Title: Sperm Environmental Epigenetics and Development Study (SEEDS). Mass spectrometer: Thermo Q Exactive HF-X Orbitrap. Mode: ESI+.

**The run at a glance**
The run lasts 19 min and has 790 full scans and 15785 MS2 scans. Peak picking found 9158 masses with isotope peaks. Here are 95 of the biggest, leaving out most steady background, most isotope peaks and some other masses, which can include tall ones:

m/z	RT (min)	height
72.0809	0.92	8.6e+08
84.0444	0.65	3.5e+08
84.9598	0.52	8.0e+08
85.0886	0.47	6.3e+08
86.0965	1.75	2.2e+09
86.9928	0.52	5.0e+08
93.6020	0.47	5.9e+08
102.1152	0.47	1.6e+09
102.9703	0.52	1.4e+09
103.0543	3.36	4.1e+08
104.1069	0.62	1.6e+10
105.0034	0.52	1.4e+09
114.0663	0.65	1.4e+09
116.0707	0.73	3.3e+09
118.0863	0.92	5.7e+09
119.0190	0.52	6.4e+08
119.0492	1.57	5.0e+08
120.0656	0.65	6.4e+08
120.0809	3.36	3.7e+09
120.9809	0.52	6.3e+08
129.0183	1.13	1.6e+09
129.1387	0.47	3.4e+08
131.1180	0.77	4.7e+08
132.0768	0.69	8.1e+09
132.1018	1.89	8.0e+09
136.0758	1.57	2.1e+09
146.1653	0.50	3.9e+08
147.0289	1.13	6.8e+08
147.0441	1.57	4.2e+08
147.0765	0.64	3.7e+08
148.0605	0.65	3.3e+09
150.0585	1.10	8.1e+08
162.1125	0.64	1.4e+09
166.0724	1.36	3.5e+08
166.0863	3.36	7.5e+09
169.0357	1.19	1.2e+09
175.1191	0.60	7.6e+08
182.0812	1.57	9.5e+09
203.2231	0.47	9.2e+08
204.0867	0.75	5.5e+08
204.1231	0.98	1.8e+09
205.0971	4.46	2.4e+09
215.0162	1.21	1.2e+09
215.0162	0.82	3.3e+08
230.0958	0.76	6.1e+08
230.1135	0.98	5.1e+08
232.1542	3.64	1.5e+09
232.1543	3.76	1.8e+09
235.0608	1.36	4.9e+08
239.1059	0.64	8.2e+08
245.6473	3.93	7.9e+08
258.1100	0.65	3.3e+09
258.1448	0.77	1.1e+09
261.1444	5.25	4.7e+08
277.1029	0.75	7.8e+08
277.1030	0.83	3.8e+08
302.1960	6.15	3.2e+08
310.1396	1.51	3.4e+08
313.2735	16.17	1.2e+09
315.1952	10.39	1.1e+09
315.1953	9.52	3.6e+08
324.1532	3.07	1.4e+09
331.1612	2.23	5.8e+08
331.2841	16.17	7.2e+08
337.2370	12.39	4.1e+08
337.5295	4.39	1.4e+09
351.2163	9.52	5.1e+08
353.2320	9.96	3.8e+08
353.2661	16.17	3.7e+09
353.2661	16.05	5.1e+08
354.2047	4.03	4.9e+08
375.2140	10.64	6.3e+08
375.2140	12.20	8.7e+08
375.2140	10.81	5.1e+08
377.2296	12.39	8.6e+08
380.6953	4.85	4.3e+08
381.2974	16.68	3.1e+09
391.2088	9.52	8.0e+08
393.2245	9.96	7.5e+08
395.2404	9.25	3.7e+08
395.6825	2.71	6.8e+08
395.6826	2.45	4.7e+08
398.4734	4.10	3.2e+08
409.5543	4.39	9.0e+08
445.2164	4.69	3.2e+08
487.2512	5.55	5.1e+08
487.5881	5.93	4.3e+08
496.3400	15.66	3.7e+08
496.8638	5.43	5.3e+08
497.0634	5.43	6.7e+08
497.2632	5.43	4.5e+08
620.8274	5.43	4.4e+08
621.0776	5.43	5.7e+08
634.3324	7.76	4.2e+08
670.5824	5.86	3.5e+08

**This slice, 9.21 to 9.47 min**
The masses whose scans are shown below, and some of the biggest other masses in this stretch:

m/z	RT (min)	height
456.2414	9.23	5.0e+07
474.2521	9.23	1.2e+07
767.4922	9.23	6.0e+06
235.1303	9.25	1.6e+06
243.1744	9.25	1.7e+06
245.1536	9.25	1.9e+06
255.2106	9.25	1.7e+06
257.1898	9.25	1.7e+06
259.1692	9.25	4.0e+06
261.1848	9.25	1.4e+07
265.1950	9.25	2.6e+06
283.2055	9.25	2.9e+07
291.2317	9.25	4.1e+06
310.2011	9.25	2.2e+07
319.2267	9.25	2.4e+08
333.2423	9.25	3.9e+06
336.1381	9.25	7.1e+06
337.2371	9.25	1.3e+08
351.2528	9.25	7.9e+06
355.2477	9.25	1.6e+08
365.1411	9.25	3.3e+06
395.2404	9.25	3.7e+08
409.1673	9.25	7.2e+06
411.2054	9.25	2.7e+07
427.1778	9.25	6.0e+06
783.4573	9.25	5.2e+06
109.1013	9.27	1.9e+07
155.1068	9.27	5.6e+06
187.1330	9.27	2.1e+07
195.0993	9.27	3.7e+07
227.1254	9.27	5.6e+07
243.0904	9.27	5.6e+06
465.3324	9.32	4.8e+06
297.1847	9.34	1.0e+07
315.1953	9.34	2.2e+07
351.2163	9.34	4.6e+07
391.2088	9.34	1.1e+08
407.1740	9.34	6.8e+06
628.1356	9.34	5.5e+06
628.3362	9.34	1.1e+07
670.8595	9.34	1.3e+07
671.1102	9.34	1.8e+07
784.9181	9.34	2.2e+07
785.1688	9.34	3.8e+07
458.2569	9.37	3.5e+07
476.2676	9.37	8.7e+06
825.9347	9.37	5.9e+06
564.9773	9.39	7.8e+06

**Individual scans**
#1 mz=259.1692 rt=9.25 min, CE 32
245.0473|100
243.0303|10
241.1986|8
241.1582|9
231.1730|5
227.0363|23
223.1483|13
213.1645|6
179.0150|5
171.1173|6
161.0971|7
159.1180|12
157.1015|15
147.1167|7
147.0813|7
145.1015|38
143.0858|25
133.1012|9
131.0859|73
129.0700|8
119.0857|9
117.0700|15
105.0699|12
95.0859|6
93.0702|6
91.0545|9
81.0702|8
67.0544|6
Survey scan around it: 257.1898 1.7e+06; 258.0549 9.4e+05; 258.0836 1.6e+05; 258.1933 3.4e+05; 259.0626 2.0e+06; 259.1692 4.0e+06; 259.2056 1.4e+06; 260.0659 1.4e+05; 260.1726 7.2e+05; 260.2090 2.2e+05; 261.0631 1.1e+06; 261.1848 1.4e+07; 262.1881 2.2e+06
Neutral losses: 2 H2O to 223.1483. Low-mass fragments fit 171.1173 C13H15+, 157.1015 C12H13+, 147.1167 C11H15+, 145.1015 C11H13+, 143.0858 C11H11+, 133.1012 C10H13+, 131.0859 C10H11+, 129.0700 C10H9+, 119.0857 C9H11+, 117.0700 C9H9+, 105.0699 C8H9+, 95.0859 C7H11+, 93.0702 C7H9+, 91.0545 C7H7+, 81.0702 C6H9+, 67.0544 C5H7+.

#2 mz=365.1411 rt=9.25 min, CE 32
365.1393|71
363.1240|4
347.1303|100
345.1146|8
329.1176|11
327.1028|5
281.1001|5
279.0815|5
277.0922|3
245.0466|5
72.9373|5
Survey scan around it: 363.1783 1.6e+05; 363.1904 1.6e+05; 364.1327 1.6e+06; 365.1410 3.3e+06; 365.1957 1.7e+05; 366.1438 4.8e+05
Probably not a sample metabolite as such: iron adduct ion, FeC18H29O4+. Estimated probability 0.67.

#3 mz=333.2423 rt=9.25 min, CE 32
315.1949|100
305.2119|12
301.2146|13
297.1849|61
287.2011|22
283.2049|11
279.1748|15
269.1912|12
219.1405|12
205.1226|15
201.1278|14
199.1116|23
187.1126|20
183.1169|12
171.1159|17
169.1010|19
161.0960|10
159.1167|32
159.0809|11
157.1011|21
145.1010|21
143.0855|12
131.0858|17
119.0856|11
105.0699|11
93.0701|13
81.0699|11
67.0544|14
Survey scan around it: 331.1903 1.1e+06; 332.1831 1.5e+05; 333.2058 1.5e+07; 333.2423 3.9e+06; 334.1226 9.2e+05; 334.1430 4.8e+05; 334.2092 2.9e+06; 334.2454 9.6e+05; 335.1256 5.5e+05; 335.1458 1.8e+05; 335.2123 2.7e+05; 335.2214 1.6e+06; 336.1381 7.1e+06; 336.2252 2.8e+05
Ion formula probably C21H33O3+. Estimated probability 0.63. The spectrum may be mixed.
Annotated peaks: 305.2119: C19H29O3+ (loss of C2H4) | 287.2011: C19H27O2+ (loss of C2H6O) | 283.2049: C20H27O+ | 269.1912: C19H25O+ | 205.1226: C13H17O2+ | 201.1278: C14H17O+ | 187.1126: C13H15O+ | 183.1169: C14H15+ | 169.1010: C13H13+ | 161.0960: C11H13O+ | 159.1167: C12H15+ | 159.0809: C11H11O+ | 157.1011: C12H13+ | 145.1010: C11H13+ | 143.0855: C11H11+ | 131.0858: C10H11+ | 119.0856: C9H11+ | 105.0699: C8H9+ | 93.0701: C7H9+ | 81.0699: C6H9+ | 67.0544: C5H7+

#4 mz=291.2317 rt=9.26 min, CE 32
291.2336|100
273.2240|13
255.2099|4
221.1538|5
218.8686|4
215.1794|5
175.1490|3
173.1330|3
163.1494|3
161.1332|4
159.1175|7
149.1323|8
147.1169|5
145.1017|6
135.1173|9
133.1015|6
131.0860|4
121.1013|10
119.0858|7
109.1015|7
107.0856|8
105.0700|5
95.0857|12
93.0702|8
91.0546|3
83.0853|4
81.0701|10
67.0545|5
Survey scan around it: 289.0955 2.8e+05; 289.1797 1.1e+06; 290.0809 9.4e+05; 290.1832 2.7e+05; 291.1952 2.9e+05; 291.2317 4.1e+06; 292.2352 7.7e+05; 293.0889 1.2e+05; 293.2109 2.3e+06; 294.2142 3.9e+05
Composition C19H31O2+; not identified further. Estimated probability 1.00.
Annotated peaks: 291.2336: C19H31O2+ precursor | 221.1538: C14H21O2+ (loss of C5H10) | 215.1794: C16H23+ (loss of C3H8O2) | 175.1490: C13H19+ | 173.1330: C13H17+ | 161.1332: C12H17+ | 159.1175: C12H15+ | 149.1323: C11H17+ | 147.1169: C11H15+ | 145.1017: C11H13+ | 135.1173: C10H15+ | 133.1015: C10H13+ | 131.0860: C10H11+ | 121.1013: C9H13+ | 119.0858: C9H11+ | 109.1015: C8H13+ | 107.0856: C8H11+ | 105.0700: C8H9+ | 95.0857: C7H11+ | 93.0702: C7H9+ | 91.0546: C7H7+ | 83.0853: C6H11+ | 81.0701: C6H9+ | 67.0545: C5H7+

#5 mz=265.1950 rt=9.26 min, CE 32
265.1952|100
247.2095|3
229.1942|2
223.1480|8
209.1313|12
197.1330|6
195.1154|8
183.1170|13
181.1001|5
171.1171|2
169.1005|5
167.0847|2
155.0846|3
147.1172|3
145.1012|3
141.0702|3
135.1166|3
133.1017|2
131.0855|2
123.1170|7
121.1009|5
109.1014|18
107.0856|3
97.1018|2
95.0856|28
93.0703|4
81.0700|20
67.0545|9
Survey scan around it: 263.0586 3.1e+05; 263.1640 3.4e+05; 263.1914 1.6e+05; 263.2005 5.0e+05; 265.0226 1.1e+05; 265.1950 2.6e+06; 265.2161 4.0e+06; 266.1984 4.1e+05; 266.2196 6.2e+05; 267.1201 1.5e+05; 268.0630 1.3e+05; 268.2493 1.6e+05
Composition C20H25+; not identified further. Estimated probability 0.92.
Annotated peaks: 265.1952: C20H25+ precursor | 223.1480: C17H19+ (loss of C3H6) | 197.1330: C15H17+ (loss of C5H8) | 183.1170: C14H15+ (loss of C6H10) | 171.1171: C13H15+ (loss of C7H10) | 169.1005: C13H13+ (loss of C7H12) | 167.0847: C13H11+ (loss of C7H14) | 147.1172: C11H15+ | 145.1012: C11H13+ | 141.0702: C11H9+ | 135.1166: C10H15+ | 133.1017: C10H13+ | 131.0855: C10H11+ | 123.1170: C9H15+ | 121.1009: C9H13+ | 109.1014: C8H13+ | 107.0856: C8H11+ | 97.1018: C7H13+ | 95.0856: C7H11+ | 93.0703: C7H9+ | 81.0700: C6H9+ | 67.0545: C5H7+

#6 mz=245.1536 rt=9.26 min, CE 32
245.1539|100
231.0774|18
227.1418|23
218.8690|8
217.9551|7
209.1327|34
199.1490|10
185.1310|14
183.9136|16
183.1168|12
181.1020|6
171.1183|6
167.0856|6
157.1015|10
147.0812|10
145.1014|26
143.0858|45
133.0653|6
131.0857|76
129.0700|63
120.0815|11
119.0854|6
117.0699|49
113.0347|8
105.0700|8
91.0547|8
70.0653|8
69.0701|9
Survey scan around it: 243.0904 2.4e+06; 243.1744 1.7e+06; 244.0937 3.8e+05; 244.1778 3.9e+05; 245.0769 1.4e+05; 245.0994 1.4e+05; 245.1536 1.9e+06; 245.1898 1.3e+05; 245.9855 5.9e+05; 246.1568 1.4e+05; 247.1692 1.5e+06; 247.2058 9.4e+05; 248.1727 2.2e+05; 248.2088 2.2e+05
Neutral losses: 2 H2O to 209.1327, CH2O2 to 199.1490. Low-mass fragments fit 157.1015 C12H13+, 145.1014 C11H13+, 143.0858 C11H11+, 131.0857 C10H11+, 129.0700 C10H9+, 119.0854 C9H11+, 117.0699 C9H9+, 105.0700 C8H9+, 91.0547 C7H7+, 70.0653 C4H8N+, 69.0701 C5H9+.

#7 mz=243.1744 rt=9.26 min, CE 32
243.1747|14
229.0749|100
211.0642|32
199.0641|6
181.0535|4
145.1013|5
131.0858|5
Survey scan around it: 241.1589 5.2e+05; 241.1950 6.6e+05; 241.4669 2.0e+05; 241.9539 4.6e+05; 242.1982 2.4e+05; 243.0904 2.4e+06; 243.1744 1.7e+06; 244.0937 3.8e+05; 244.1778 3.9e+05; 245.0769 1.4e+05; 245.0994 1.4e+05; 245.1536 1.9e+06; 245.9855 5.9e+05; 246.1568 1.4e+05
Ion formula probably C17H23O+. Possibly formed in the source. Much of the strong signal is not assigned to this ion. The spectrum may be mixed.

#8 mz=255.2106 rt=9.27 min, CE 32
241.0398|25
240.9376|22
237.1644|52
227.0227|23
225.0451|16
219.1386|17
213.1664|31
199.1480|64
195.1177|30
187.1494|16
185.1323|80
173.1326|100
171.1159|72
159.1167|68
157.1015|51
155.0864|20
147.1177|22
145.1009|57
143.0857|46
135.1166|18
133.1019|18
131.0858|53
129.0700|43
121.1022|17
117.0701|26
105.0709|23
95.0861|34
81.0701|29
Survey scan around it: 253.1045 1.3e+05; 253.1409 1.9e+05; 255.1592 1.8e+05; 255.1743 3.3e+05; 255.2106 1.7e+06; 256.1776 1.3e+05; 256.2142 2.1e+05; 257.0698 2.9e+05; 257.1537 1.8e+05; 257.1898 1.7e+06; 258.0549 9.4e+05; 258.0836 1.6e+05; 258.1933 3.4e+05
Neutral losses: C4H8 to 199.1480. Low-mass fragments fit 173.1326 C13H17+, 159.1167 C12H15+, 157.1015 C12H13+, 145.1009 C11H13+, 143.0857 C11H11+, 135.1166 C10H15+, 133.1019 C10H13+, 131.0858 C10H11+, 129.0700 C10H9+, 117.0701 C9H9+, 95.0861 C7H11+, 81.0701 C6H9+.

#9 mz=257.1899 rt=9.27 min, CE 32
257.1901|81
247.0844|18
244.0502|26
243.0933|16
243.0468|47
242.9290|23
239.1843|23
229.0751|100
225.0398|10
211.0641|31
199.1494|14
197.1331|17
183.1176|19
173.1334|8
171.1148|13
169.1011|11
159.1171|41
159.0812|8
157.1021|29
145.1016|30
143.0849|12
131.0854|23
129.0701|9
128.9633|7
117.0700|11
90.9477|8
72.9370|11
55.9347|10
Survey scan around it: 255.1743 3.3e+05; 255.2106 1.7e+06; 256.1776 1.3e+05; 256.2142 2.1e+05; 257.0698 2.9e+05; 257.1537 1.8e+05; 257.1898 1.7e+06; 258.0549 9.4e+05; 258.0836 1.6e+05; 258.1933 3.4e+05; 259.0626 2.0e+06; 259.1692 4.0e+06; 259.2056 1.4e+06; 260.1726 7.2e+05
Ion formula probably C18H25O+. Much of the strong signal is not assigned to this ion.

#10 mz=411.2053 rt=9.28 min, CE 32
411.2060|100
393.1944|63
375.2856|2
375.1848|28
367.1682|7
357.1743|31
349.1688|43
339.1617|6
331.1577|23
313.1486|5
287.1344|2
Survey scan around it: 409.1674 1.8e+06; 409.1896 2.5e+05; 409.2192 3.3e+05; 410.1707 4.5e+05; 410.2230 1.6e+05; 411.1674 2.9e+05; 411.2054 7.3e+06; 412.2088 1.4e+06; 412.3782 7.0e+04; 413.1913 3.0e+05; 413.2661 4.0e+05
Neutral losses: H2O to 393.1944, 2 H2O to 375.1848, 3 H2O to 357.1743.

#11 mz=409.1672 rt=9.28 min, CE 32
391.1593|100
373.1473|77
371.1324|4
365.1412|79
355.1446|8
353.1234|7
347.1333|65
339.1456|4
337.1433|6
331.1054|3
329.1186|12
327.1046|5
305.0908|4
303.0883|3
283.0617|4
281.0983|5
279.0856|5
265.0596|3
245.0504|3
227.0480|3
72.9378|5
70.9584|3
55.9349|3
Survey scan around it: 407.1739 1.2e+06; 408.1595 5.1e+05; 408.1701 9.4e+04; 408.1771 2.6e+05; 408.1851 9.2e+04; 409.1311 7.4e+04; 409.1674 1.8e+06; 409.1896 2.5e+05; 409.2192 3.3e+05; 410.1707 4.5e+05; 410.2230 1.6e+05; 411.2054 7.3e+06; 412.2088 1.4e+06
Neutral losses: 2 H2O to 373.1473. Candidate ion formulas, none certain: C19H23F2N4O4+ 0.42.

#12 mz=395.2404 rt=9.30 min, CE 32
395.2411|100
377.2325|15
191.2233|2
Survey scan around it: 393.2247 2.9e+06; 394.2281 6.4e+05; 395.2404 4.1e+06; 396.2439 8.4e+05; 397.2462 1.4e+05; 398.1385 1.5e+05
Composition C20H36NaO6+; not identified further. This scan alone may not settle the call.

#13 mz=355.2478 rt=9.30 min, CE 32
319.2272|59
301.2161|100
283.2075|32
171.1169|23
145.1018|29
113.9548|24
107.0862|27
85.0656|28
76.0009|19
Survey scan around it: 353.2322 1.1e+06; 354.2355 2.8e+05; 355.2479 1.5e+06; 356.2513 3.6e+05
Composition C20H35O5+; not identified further. Estimated probability 0.98.
Annotated peaks: 319.2272: C20H31O3+ (loss of 2 H2O) | 301.2161: C20H29O2+ (loss of 3 H2O) | 171.1169: C13H15+ | 145.1018: C11H13+ | 107.0862: C8H11+ | 85.0656: C5H9O+

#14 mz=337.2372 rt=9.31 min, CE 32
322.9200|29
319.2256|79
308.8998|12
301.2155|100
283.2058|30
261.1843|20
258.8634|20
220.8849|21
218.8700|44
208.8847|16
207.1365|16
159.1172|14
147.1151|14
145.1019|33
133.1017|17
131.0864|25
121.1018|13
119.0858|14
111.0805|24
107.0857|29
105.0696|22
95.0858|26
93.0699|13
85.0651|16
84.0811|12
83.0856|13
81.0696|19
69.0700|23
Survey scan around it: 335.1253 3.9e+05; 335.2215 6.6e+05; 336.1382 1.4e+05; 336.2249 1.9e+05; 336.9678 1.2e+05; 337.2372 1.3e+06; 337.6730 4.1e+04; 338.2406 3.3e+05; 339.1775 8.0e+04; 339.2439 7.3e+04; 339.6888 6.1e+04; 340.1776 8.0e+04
Elutes with scan 13, and together they fit one molecule, C20H34O5, as [M+H]+ there and [M+H-H2O]+ here. From this scan alone: Neutral losses: 2 H2O to 301.2155, 3 H2O to 283.2058. Low-mass fragments fit 159.1172 C12H15+, 133.1017 C10H13+, 121.1018 C9H13+, 119.0858 C9H11+, 111.0805 C7H11O+, 107.0857 C8H11+, 105.0696 C8H9+, 95.0858 C7H11+, 93.0699 C7H9+, 85.0651 C5H9O+, 84.0811 C5H10N+, 83.0856 C6H11+, 81.0696 C6H9+, 69.0700 C5H9+.

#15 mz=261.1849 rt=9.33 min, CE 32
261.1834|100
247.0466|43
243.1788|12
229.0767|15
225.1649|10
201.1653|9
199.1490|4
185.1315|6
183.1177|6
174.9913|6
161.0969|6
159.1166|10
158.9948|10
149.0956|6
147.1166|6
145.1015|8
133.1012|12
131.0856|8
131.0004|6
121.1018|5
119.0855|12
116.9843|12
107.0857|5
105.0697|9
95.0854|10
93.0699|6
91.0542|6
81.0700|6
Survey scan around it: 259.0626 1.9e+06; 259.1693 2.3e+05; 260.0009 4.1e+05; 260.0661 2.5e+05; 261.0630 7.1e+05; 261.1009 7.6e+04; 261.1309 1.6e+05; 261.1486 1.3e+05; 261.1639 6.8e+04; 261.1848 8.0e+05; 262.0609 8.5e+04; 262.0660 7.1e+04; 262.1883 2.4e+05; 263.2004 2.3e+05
Low-mass fragments fit 159.1166 C12H15+, 147.1166 C11H15+, 145.1015 C11H13+, 133.1012 C10H13+, 131.0856 C10H11+, 121.1018 C9H13+, 119.0855 C9H11+, 107.0857 C8H11+, 105.0697 C8H9+, 95.0854 C7H11+, 93.0699 C7H9+, 91.0542 C7H7+, 81.0700 C6H9+. The spectrum may be mixed.

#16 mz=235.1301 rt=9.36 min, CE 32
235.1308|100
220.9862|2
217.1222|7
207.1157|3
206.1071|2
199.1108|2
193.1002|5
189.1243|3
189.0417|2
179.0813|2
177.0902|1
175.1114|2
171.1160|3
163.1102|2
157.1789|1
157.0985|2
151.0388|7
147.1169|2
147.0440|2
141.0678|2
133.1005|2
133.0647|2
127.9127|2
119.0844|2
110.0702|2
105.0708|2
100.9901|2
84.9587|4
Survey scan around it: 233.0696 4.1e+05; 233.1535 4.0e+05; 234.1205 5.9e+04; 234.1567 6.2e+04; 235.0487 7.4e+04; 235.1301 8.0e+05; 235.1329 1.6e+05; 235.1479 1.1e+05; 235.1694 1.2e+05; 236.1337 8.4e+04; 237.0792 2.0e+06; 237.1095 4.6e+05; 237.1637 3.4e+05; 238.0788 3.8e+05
Ion formula probably C12H20NaO3+. This scan alone may not settle the call.

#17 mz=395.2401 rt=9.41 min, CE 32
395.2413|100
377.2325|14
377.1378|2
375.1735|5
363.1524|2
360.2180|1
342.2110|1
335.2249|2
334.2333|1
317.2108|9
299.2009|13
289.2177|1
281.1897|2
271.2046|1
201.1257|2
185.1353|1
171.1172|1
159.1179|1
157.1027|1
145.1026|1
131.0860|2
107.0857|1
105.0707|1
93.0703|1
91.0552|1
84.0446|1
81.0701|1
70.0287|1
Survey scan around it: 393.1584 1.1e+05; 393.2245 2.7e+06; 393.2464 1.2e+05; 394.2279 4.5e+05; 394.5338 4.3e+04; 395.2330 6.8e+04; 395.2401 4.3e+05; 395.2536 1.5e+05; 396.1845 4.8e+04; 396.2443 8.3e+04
Composition C20H36NaO6+; not identified further. This scan alone may not settle the call.

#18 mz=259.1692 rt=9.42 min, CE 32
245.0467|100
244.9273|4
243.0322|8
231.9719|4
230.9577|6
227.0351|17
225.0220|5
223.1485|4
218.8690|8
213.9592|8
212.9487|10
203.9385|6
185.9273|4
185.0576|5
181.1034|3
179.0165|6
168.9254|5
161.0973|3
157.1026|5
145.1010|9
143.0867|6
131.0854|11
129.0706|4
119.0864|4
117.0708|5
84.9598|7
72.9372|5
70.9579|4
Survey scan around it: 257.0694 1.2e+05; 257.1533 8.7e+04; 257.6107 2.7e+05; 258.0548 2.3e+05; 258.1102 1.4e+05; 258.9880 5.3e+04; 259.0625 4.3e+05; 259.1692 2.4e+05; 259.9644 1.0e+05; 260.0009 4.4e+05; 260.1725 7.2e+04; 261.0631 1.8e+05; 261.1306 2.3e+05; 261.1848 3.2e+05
Composition C17H23O2+; not identified further. This scan alone may not settle the call. Much of the strong signal is not assigned to this ion. The spectrum may be mixed.

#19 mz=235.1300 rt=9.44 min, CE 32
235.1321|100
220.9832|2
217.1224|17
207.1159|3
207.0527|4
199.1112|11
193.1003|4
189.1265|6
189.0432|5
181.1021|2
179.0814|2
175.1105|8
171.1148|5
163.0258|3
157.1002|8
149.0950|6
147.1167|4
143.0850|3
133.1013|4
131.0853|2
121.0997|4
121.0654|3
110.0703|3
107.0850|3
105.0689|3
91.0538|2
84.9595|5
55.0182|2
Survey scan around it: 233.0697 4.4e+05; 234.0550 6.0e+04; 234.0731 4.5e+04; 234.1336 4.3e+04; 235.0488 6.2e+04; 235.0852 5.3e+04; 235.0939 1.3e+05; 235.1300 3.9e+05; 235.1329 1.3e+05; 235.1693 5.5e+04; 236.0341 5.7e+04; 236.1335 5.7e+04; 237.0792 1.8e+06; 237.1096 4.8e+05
Ion formula probably C12H20NaO3+. This scan alone may not settle the call. The spectrum may be mixed.

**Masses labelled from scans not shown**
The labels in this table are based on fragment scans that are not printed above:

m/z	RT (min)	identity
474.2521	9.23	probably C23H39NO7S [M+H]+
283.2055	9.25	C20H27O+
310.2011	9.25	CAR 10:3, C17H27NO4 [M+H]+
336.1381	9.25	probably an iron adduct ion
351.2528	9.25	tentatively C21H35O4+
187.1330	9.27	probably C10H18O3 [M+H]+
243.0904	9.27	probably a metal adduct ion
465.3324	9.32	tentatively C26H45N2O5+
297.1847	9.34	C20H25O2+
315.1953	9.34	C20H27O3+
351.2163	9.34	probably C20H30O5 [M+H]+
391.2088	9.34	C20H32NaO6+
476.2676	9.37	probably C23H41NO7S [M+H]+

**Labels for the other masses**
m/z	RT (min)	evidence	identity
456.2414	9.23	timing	probably [M+H-H2O]+ of the molecule that gives 474.2521 (C23H39NO7S)
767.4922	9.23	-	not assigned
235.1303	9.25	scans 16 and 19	tentatively C12H20NaO3+
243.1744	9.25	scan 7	tentatively C17H23O+ (the spectrum may be mixed)
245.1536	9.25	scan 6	not assigned
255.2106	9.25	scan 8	not assigned
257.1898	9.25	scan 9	tentatively C18H25O+ (the spectrum may be mixed)
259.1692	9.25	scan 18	probably C17H23O2+ (the spectrum may be mixed)
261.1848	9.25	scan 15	not assigned
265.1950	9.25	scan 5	C20H25+
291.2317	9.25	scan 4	C19H31O2+
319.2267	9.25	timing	probably [M+H-2H2O]+ of the molecule that gives 355.2477 (C20H34O5)
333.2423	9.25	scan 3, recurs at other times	tentatively C21H33O3+ (the spectrum may be mixed) (perhaps background, or a peak's tail)
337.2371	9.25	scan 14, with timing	probably [M+H-H2O]+ of the molecule that gives 355.2477 (C20H34O5)
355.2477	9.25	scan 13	C20H35O5+, which with 337.2371 and 319.2267 fits [M+H]+ of C20H34O5
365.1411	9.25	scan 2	probably an iron adduct ion
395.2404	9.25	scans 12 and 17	probably C20H36NaO6+
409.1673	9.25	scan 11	not assigned
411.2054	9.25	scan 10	not assigned
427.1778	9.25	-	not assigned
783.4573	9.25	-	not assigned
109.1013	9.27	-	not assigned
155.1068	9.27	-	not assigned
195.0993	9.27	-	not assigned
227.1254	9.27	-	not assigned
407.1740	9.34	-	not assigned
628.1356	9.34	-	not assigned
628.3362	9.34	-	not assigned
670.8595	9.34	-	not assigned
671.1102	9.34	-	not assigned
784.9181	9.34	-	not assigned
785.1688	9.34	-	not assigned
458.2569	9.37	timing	probably [M+H-H2O]+ of the molecule that gives 476.2676 (C23H41NO7S)
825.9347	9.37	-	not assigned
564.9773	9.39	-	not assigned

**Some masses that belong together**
- At 9.23 min, 2 masses probably come from one molecule, C23H39NO7S: 474.2521 [M+H]+ and 456.2414 [M+H-H2O]+.
- At 9.25 min, 3 masses probably come from one molecule, C20H34O5: 355.2477 [M+H]+, 337.2371 [M+H-H2O]+ and 319.2267 [M+H-2H2O]+.
- At 9.37 min, 2 masses probably come from one molecule, C23H41NO7S: 476.2676 [M+H]+ and 458.2569 [M+H-H2O]+.